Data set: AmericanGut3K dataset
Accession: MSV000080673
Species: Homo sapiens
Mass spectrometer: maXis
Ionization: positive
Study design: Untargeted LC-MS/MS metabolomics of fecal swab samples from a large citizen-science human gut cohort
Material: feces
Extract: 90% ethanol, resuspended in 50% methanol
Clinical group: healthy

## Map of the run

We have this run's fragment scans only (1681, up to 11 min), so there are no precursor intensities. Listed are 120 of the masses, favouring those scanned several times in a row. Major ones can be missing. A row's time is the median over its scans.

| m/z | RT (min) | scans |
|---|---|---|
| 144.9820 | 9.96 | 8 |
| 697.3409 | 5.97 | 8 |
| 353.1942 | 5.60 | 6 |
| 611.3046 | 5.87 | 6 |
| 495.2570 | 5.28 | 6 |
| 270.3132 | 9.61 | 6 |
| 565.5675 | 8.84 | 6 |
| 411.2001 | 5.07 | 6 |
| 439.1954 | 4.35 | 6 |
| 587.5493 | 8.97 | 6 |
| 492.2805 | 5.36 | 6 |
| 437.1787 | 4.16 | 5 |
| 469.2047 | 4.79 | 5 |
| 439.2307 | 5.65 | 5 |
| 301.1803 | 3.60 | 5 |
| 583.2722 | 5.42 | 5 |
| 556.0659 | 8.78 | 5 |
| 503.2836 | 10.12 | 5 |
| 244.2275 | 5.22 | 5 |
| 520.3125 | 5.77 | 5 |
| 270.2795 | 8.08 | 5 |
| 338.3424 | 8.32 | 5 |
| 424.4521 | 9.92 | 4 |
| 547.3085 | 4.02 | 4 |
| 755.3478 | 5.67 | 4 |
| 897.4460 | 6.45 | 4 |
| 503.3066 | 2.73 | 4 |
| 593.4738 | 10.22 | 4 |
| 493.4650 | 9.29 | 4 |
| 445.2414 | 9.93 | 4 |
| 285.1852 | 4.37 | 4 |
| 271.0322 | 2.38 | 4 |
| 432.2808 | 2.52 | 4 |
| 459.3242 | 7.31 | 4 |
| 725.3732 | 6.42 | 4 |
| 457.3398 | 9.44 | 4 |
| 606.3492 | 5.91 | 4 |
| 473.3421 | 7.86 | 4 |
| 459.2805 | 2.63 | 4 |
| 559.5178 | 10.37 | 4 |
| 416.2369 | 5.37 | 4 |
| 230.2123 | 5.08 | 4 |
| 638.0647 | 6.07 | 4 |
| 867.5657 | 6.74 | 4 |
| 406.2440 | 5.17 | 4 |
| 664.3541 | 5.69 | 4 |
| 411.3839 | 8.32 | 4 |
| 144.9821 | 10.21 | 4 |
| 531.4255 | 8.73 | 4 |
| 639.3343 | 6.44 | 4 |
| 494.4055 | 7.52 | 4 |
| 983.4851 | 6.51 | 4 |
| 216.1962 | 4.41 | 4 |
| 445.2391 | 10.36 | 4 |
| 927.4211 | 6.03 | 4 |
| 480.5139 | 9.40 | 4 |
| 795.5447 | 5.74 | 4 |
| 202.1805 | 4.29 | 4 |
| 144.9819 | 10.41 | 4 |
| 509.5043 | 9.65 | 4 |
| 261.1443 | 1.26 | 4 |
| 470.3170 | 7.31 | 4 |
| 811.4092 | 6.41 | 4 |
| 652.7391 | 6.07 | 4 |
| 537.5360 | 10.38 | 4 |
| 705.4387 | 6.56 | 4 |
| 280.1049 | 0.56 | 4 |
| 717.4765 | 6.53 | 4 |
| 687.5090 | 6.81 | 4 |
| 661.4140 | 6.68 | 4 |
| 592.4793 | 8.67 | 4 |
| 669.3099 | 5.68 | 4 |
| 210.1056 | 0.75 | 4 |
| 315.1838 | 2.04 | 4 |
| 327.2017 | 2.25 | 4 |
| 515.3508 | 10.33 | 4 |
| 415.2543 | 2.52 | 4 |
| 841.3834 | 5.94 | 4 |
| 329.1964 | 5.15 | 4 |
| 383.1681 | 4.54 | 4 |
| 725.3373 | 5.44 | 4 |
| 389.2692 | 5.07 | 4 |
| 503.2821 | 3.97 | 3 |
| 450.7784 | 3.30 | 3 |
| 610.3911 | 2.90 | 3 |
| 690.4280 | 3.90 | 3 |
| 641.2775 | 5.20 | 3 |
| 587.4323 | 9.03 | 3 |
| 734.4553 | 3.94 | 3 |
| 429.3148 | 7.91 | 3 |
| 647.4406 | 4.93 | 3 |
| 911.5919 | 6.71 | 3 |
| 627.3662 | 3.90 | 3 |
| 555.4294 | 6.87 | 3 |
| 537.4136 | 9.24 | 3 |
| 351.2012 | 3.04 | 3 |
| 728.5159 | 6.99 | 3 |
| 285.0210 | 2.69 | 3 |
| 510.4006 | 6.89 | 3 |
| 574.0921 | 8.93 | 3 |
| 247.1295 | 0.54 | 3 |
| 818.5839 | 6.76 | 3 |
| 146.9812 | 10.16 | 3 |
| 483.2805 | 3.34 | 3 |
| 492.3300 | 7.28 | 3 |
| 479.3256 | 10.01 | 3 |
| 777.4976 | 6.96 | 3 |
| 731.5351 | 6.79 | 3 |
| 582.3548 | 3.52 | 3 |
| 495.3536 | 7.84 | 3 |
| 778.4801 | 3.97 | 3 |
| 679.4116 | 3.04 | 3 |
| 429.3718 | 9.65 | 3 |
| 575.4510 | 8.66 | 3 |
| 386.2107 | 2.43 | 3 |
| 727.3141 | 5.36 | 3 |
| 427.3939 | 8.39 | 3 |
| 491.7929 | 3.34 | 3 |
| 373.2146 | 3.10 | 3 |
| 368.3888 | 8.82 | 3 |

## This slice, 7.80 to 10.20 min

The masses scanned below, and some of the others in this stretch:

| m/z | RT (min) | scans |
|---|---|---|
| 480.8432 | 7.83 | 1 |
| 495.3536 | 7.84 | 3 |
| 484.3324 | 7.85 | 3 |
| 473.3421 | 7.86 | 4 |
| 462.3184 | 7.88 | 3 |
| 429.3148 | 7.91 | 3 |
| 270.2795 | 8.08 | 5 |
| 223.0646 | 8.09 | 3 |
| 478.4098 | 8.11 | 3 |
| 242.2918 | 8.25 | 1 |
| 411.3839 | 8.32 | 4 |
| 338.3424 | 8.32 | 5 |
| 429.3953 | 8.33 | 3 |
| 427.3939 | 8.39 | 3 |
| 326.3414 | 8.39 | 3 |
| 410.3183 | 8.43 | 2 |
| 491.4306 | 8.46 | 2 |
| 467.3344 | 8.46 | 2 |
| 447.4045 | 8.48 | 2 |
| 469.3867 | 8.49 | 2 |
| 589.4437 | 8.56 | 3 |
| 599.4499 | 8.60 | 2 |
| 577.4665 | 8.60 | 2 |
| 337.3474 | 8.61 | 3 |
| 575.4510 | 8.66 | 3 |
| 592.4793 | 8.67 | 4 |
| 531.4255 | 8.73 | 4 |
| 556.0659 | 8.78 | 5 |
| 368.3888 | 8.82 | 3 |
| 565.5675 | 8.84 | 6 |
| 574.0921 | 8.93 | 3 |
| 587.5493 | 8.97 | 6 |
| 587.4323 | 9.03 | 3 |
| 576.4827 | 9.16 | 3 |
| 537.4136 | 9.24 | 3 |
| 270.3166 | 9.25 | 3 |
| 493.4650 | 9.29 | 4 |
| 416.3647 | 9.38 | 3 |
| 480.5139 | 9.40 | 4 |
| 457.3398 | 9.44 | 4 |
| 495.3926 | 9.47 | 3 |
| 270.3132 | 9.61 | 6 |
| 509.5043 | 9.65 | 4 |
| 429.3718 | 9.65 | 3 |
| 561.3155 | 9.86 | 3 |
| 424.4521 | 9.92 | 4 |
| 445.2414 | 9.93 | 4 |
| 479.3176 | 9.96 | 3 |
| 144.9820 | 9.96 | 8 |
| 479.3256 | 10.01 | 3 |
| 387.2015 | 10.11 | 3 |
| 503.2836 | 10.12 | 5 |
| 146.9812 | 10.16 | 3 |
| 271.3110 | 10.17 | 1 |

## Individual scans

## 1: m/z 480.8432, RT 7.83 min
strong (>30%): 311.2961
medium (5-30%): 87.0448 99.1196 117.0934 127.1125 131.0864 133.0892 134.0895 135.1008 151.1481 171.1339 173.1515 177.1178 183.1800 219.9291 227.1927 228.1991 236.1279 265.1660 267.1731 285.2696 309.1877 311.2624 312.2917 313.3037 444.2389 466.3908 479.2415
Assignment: Fragments with one fitting formula: 151.1481 C11H19+, 135.1008 C6H15O3+, 87.0448 C4H7O2+. No confident formula. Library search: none.

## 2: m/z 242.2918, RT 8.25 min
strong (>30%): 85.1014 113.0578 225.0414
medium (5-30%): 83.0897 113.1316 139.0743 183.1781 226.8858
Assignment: No confident formula. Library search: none.

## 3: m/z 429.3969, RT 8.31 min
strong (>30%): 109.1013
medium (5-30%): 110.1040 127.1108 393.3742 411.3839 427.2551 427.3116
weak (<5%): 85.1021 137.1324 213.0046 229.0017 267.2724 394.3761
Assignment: C26H53O4+; most likely C26H52O4 as [M+H]+. No structure assigned. Confidence 0.97. Likely class: Fatty Acyls.
Fragment ions:
411.3839 = C26H51O3+ (loss of H2O)
393.3742 = C26H49O2+ (loss of 2 H2O)
127.1108 = C8H15O+
109.1013 = C8H13+

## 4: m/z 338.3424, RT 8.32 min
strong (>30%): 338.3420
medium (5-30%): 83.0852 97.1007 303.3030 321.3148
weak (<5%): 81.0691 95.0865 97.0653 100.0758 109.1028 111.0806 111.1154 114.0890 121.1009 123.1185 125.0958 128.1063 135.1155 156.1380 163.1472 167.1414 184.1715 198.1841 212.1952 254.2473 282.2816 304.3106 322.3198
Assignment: C22H44NO+; most likely C22H43NO as [M+H]+. No structure assigned. Confidence 0.96. Likely class: Fatty Acyls.
Fragment ions:
338.3420 = precursor
321.3148 = C22H41O+ (loss of NH3)
303.3030 = C22H39+ (loss of H2O + NH3)
254.2473 = C16H32NO+ (loss of C6H12)
198.1841 = C12H24NO+ (loss of C10H20)
163.1472 = C12H19+
156.1380 = C9H18NO+ (loss of C13H26)
135.1155 = C10H15+
128.1063 = C7H14NO+
125.0958 = C8H13O+
121.1009 = C9H13+
111.0806 = C7H11O+
100.0758 = C5H10NO+
97.1007 = C7H13+
97.0653 = C6H9O+
83.0852 = C6H11+
81.0691 = C6H9+

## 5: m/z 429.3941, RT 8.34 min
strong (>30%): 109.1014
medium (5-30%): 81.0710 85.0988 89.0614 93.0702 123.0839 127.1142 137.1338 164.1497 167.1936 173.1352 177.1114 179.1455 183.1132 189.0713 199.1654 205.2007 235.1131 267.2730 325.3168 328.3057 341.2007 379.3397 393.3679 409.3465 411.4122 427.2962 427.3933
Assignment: Ion formula probably C26H53O4+. Confidence 0.86.
Fragment ions:
109.1014 = C8H13+
93.0702 = C7H9+

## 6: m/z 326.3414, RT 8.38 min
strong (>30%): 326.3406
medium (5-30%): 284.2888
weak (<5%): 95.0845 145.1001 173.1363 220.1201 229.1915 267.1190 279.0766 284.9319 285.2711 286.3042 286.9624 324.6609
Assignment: Ion formula C21H44NO+; adduct and structure open. This scan alone may not settle the call.

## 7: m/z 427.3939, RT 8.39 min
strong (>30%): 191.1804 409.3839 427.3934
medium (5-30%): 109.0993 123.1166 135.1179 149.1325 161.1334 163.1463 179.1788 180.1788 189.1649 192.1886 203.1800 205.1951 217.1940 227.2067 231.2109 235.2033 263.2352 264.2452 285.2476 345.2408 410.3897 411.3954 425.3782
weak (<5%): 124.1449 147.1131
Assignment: C30H51O+; most likely C30H50O as [M+H]+. No structure assigned. Confidence 0.88.
Possible structures for C30H50O [M+H]+ (probability):
beta-amyrin, CC1(C)CCC2(C)CCC3(C)C(=CCC4C5(C)CCC(O)C(C)(C)C5CCC43C)C2C1 (13%)
lanosterol, CC(C)=CCCC(C)C1CCC2(C)C3=C(CCC12C)C1(C)CCC(O)C(C)(C)C1CC3 (6%)
isomultiflorenol, CC1(C)CCC2(C)CCC3(C)C4=C(CCC3(C)C2C1)C1(C)CCC(O)C(C)(C)C1CC4 (6%)
Hancolupenol, CC(C)C1CCC2(C)CCC3(C)C4CCC5C(C)(CCC(O)C5(C)C)C4=CCC3(C)C12 (3%)
something else (72%)
Fragment ions:
427.3934 = precursor
409.3839 = C30H49+ (loss of H2O)
263.2352 = C18H31O+ (loss of C12H20)
231.2109 = C17H27+ (loss of C13H24O)
217.1940 = C16H25+
205.1951 = C15H25+
203.1800 = C15H23+
179.1788 = C13H23+
149.1325 = C11H17+
123.1166 = C9H15+

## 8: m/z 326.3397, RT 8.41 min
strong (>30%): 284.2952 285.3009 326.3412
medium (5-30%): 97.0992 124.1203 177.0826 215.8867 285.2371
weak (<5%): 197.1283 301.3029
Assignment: Ion formula probably C21H44NO+. This scan alone may not settle the call. Confidence 0.88.
Possible structures for C21H43NO [M+H]+ (probability):
N-propan-2-yloctadecanamide, CCCCCCCCCCCCCCCCCC(=O)NC(C)C (9%)
16-methyl-N-propan-2-ylheptadecanamide, CC(C)CCCCCCCCCCCCCCC(=O)NC(C)C (6%)
something else (85%)
Fragment ions:
326.3412 = precursor
284.2952 = C18H38NO+ (loss of C3H6)

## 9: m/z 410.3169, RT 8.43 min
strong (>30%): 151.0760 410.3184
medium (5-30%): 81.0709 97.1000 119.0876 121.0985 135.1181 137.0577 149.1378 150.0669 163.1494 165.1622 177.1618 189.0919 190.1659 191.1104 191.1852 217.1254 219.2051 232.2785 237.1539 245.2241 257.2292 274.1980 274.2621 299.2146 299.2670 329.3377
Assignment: Fragments with one fitting formula: 151.0760 C9H11O2+, 97.1000 C7H13+. No confident formula. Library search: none.

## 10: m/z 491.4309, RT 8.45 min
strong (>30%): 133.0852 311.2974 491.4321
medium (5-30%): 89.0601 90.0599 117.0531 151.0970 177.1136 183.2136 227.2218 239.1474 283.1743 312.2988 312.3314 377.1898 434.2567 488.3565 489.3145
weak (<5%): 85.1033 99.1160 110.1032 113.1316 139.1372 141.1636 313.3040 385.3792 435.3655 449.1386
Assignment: Ion formula C28H59O6+; adduct and structure open. This scan alone may not settle the call.

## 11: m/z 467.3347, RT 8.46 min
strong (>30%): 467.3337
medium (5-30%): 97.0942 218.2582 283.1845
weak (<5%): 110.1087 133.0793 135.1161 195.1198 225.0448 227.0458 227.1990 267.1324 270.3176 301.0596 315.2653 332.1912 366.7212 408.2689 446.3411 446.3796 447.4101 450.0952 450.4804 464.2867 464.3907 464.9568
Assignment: Ion formula probably C27H47O6+. This scan alone may not settle the call.

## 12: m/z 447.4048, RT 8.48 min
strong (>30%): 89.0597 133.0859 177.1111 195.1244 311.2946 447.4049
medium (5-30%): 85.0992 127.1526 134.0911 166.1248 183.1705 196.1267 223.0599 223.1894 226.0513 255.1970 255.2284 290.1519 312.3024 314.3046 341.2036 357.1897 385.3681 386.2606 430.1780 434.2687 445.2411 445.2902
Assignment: Ion formula probably C26H55O5+. This scan alone may not settle the call.

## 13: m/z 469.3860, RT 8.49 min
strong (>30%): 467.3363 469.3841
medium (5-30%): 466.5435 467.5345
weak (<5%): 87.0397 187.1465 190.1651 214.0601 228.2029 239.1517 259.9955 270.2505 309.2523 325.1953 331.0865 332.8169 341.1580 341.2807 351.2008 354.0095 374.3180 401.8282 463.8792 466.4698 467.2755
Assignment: Ion formula probably C26H54NaO5+. Another ion of the same compound would help confirm this.

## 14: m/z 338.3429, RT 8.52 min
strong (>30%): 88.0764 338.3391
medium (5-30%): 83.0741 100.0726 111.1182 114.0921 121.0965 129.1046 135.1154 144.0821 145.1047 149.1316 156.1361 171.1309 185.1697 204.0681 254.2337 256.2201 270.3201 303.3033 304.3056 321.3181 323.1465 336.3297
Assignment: Ion formula probably C22H44NO+. This scan alone may not settle the call.

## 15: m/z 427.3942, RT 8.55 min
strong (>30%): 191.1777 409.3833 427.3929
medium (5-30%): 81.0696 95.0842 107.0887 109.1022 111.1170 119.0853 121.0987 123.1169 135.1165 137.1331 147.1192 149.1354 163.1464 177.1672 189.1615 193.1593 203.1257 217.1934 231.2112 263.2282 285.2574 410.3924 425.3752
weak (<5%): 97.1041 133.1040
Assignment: C30H51O+; most likely C30H50O as [M+H]+. No structure assigned. Confidence 0.99.
Possible structures for C30H50O [M+H]+ (probability):
beta-amyrin, CC1(C)CCC2(C)CCC3(C)C(=CCC4C5(C)CCC(O)C(C)(C)C5CCC43C)C2C1 (12%)
multiflorenol, CC1(C)CCC2(C)CCC3(C)C4=CCC5C(C)(C)C(O)CCC5(C)C4CCC3(C)C2C1 (8%)
3-Epilupeol, C=C(C)C1CCC2(C)CCC3(C)C(CCC4C5(C)CCC(O)C(C)(C)C5CCC43C)C12 (4%)
Bauerenol, CC1CCC2(C)CCC3(C)C4=CCC5C(C)(C)C(O)CCC5(C)C4CCC3(C)C2C1C (4%)
CC(=CCCC(C)C1CCC2(C)C3=C(CCC12C)C1(C)CCCC(C)(C)C1CC3)CO (4%)
something else (68%)
Fragment ions:
427.3929 = precursor
410.3924 = C30H50+•
409.3833 = C30H49+ (loss of H2O)
285.2574 = C21H33+ (loss of C9H18O)
231.2112 = C17H27+ (loss of C13H24O)
217.1934 = C16H25+
193.1593 = C13H21O+
137.1331 = C10H17+
135.1165 = C10H15+
123.1169 = C9H15+
119.0853 = C9H11+
111.1170 = C8H15+
81.0696 = C6H9+

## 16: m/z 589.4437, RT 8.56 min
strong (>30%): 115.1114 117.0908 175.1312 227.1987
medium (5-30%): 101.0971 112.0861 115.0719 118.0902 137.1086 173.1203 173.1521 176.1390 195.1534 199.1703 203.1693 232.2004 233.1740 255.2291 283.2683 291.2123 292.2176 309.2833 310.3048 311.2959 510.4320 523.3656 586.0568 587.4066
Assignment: Ion formula probably C36H61O6+. This scan alone may not settle the call. Confidence 0.68.
Fragment ions:
233.1740 = C12H25O4+
227.1987 = C14H27O2+
117.0908 = C6H13O2+
115.1114 = C7H15O+

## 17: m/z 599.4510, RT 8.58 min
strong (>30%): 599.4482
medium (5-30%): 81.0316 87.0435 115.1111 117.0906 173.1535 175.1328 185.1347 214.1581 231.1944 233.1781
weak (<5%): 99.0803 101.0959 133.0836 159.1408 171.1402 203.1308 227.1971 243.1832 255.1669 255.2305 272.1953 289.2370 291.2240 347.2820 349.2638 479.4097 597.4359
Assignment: Ion formula probably C32H64NaO8+. This scan alone may not settle the call. Confidence 0.72.
Fragment ions:
599.4482 = precursor
479.4097 = C30H55O4+
289.2370 = C16H33O4+
255.2305 = C16H31O2+
231.1944 = C13H27O3+
175.1328 = C9H19O3+
173.1535 = C10H21O2+
117.0906 = C6H13O2+
115.1111 = C7H15O+
101.0959 = C6H13O+
99.0803 = C6H11O+
87.0435 = C4H7O2+
81.0316 = C3H6NaO+

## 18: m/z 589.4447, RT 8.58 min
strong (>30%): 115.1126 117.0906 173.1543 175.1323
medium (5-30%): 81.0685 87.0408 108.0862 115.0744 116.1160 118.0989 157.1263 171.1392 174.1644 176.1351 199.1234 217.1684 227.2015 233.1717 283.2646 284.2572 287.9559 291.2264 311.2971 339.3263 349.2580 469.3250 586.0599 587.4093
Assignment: Ion formula probably C36H61O6+. This scan alone may not settle the call. Confidence 0.76.
Fragment ions:
349.2580 = C18H37O6+
339.3263 = C22H43O2+
227.2015 = C14H27O2+
175.1323 = C9H19O3+
173.1543 = C10H21O2+
117.0906 = C6H13O2+
115.0744 = C6H11O2+

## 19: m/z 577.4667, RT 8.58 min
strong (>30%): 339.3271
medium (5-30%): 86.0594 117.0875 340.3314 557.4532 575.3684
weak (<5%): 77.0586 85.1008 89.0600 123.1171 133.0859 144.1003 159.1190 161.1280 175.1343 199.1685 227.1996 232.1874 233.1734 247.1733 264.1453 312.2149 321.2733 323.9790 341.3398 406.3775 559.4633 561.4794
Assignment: C32H65O8+; most likely C32H64O8 as [M+H]+. No structure assigned. Confidence 0.86.
Possible structures for C32H64O8 [M+H]+ (probability):
CCCCCCCCCCCCCCCCCC(=O)OCCCCOCCOCCOCCOCCOCCO (11%)
CCCCCCCCCCCCCCCCCCCC(=O)OCCOCCOCCOCCOCCOCCO (in silico) (10%)
something else (79%)
Fragment ions:
341.3398 = C22H45O2+
339.3271 = C22H43O2+
227.1996 = C14H27O2+

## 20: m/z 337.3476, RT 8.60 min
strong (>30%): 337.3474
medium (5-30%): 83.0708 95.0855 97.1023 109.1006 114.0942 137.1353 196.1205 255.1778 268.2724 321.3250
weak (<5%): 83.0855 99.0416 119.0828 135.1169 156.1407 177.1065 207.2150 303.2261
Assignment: Ion formula probably C23H45O+. This scan alone may not settle the call.

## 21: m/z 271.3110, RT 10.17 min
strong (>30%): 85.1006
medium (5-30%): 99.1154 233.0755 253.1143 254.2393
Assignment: Ion formula probably C17H39N2+. Confidence 0.51.
Fragment ions:
85.1006 = C6H13+ (loss of C11H26N2)

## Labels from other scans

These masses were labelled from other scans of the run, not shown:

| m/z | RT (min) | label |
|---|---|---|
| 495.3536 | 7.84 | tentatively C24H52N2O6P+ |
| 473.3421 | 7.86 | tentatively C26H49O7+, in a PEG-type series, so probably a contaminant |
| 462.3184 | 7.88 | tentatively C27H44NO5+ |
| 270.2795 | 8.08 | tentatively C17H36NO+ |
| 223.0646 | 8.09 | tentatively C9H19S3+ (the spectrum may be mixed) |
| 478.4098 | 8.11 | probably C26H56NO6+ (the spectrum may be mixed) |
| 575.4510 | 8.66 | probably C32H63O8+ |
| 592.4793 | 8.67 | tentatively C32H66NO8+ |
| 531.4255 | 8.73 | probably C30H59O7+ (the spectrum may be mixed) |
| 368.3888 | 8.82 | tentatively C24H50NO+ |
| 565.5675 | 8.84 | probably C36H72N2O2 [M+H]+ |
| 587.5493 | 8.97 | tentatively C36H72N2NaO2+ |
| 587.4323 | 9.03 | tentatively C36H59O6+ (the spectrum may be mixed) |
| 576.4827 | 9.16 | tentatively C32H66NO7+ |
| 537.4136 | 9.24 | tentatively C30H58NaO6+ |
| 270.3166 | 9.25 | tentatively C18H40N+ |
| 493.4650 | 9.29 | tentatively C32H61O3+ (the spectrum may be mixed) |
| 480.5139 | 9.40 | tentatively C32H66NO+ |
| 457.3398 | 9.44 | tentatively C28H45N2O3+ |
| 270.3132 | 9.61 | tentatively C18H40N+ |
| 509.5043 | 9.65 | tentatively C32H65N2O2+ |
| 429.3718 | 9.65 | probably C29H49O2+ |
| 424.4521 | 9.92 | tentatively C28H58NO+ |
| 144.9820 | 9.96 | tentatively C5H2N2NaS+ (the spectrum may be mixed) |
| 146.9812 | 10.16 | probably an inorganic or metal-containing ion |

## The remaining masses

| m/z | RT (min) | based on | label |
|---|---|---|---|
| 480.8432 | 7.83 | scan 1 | not assigned |
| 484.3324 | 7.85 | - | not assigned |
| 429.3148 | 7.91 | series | probably an ethoxylated polymer, one of a series with steps of C2H4O |
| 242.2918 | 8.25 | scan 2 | not assigned |
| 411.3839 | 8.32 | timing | probably [M+H-H2O]+ of the molecule that gives 429.3953 (C26H52O4) |
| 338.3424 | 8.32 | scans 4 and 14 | probably C22H43NO [M+H]+ |
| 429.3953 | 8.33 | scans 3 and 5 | probably C26H52O4 [M+H]+ |
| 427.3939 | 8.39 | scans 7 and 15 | probably C30H50O [M+H]+ |
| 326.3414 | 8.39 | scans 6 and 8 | probably C21H44NO+ |
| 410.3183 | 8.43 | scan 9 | not assigned |
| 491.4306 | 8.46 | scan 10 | probably C28H59O6+ |
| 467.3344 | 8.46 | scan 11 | tentatively C27H47O6+ |
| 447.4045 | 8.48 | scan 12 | tentatively C26H55O5+ |
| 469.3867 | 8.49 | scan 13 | tentatively C26H54NaO5+ |
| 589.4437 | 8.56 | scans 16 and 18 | tentatively C36H61O6+ |
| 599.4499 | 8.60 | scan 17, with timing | probably [M+Na]+ of the molecule that gives 577.4665 (C32H64O8) |
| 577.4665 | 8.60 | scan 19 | probably C32H64O8 [M+H]+ |
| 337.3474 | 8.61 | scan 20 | tentatively C23H45O+ |
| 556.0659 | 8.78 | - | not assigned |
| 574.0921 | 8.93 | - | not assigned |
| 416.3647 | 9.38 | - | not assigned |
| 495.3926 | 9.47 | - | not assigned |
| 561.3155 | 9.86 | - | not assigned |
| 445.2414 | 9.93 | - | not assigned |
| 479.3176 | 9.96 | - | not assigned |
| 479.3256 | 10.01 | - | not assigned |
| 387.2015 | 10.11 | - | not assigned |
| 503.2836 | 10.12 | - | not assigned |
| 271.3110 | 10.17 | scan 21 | tentatively C17H39N2+ |

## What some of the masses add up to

- At 8.33 min, 2 masses probably come from one molecule, C26H52O4: 429.3953 [M+H]+ and 411.3839 [M+H-H2O]+.
- At 8.60 min, 2 masses probably come from one molecule, C32H64O8: 577.4665 [M+H]+ and 599.4499 [M+Na]+.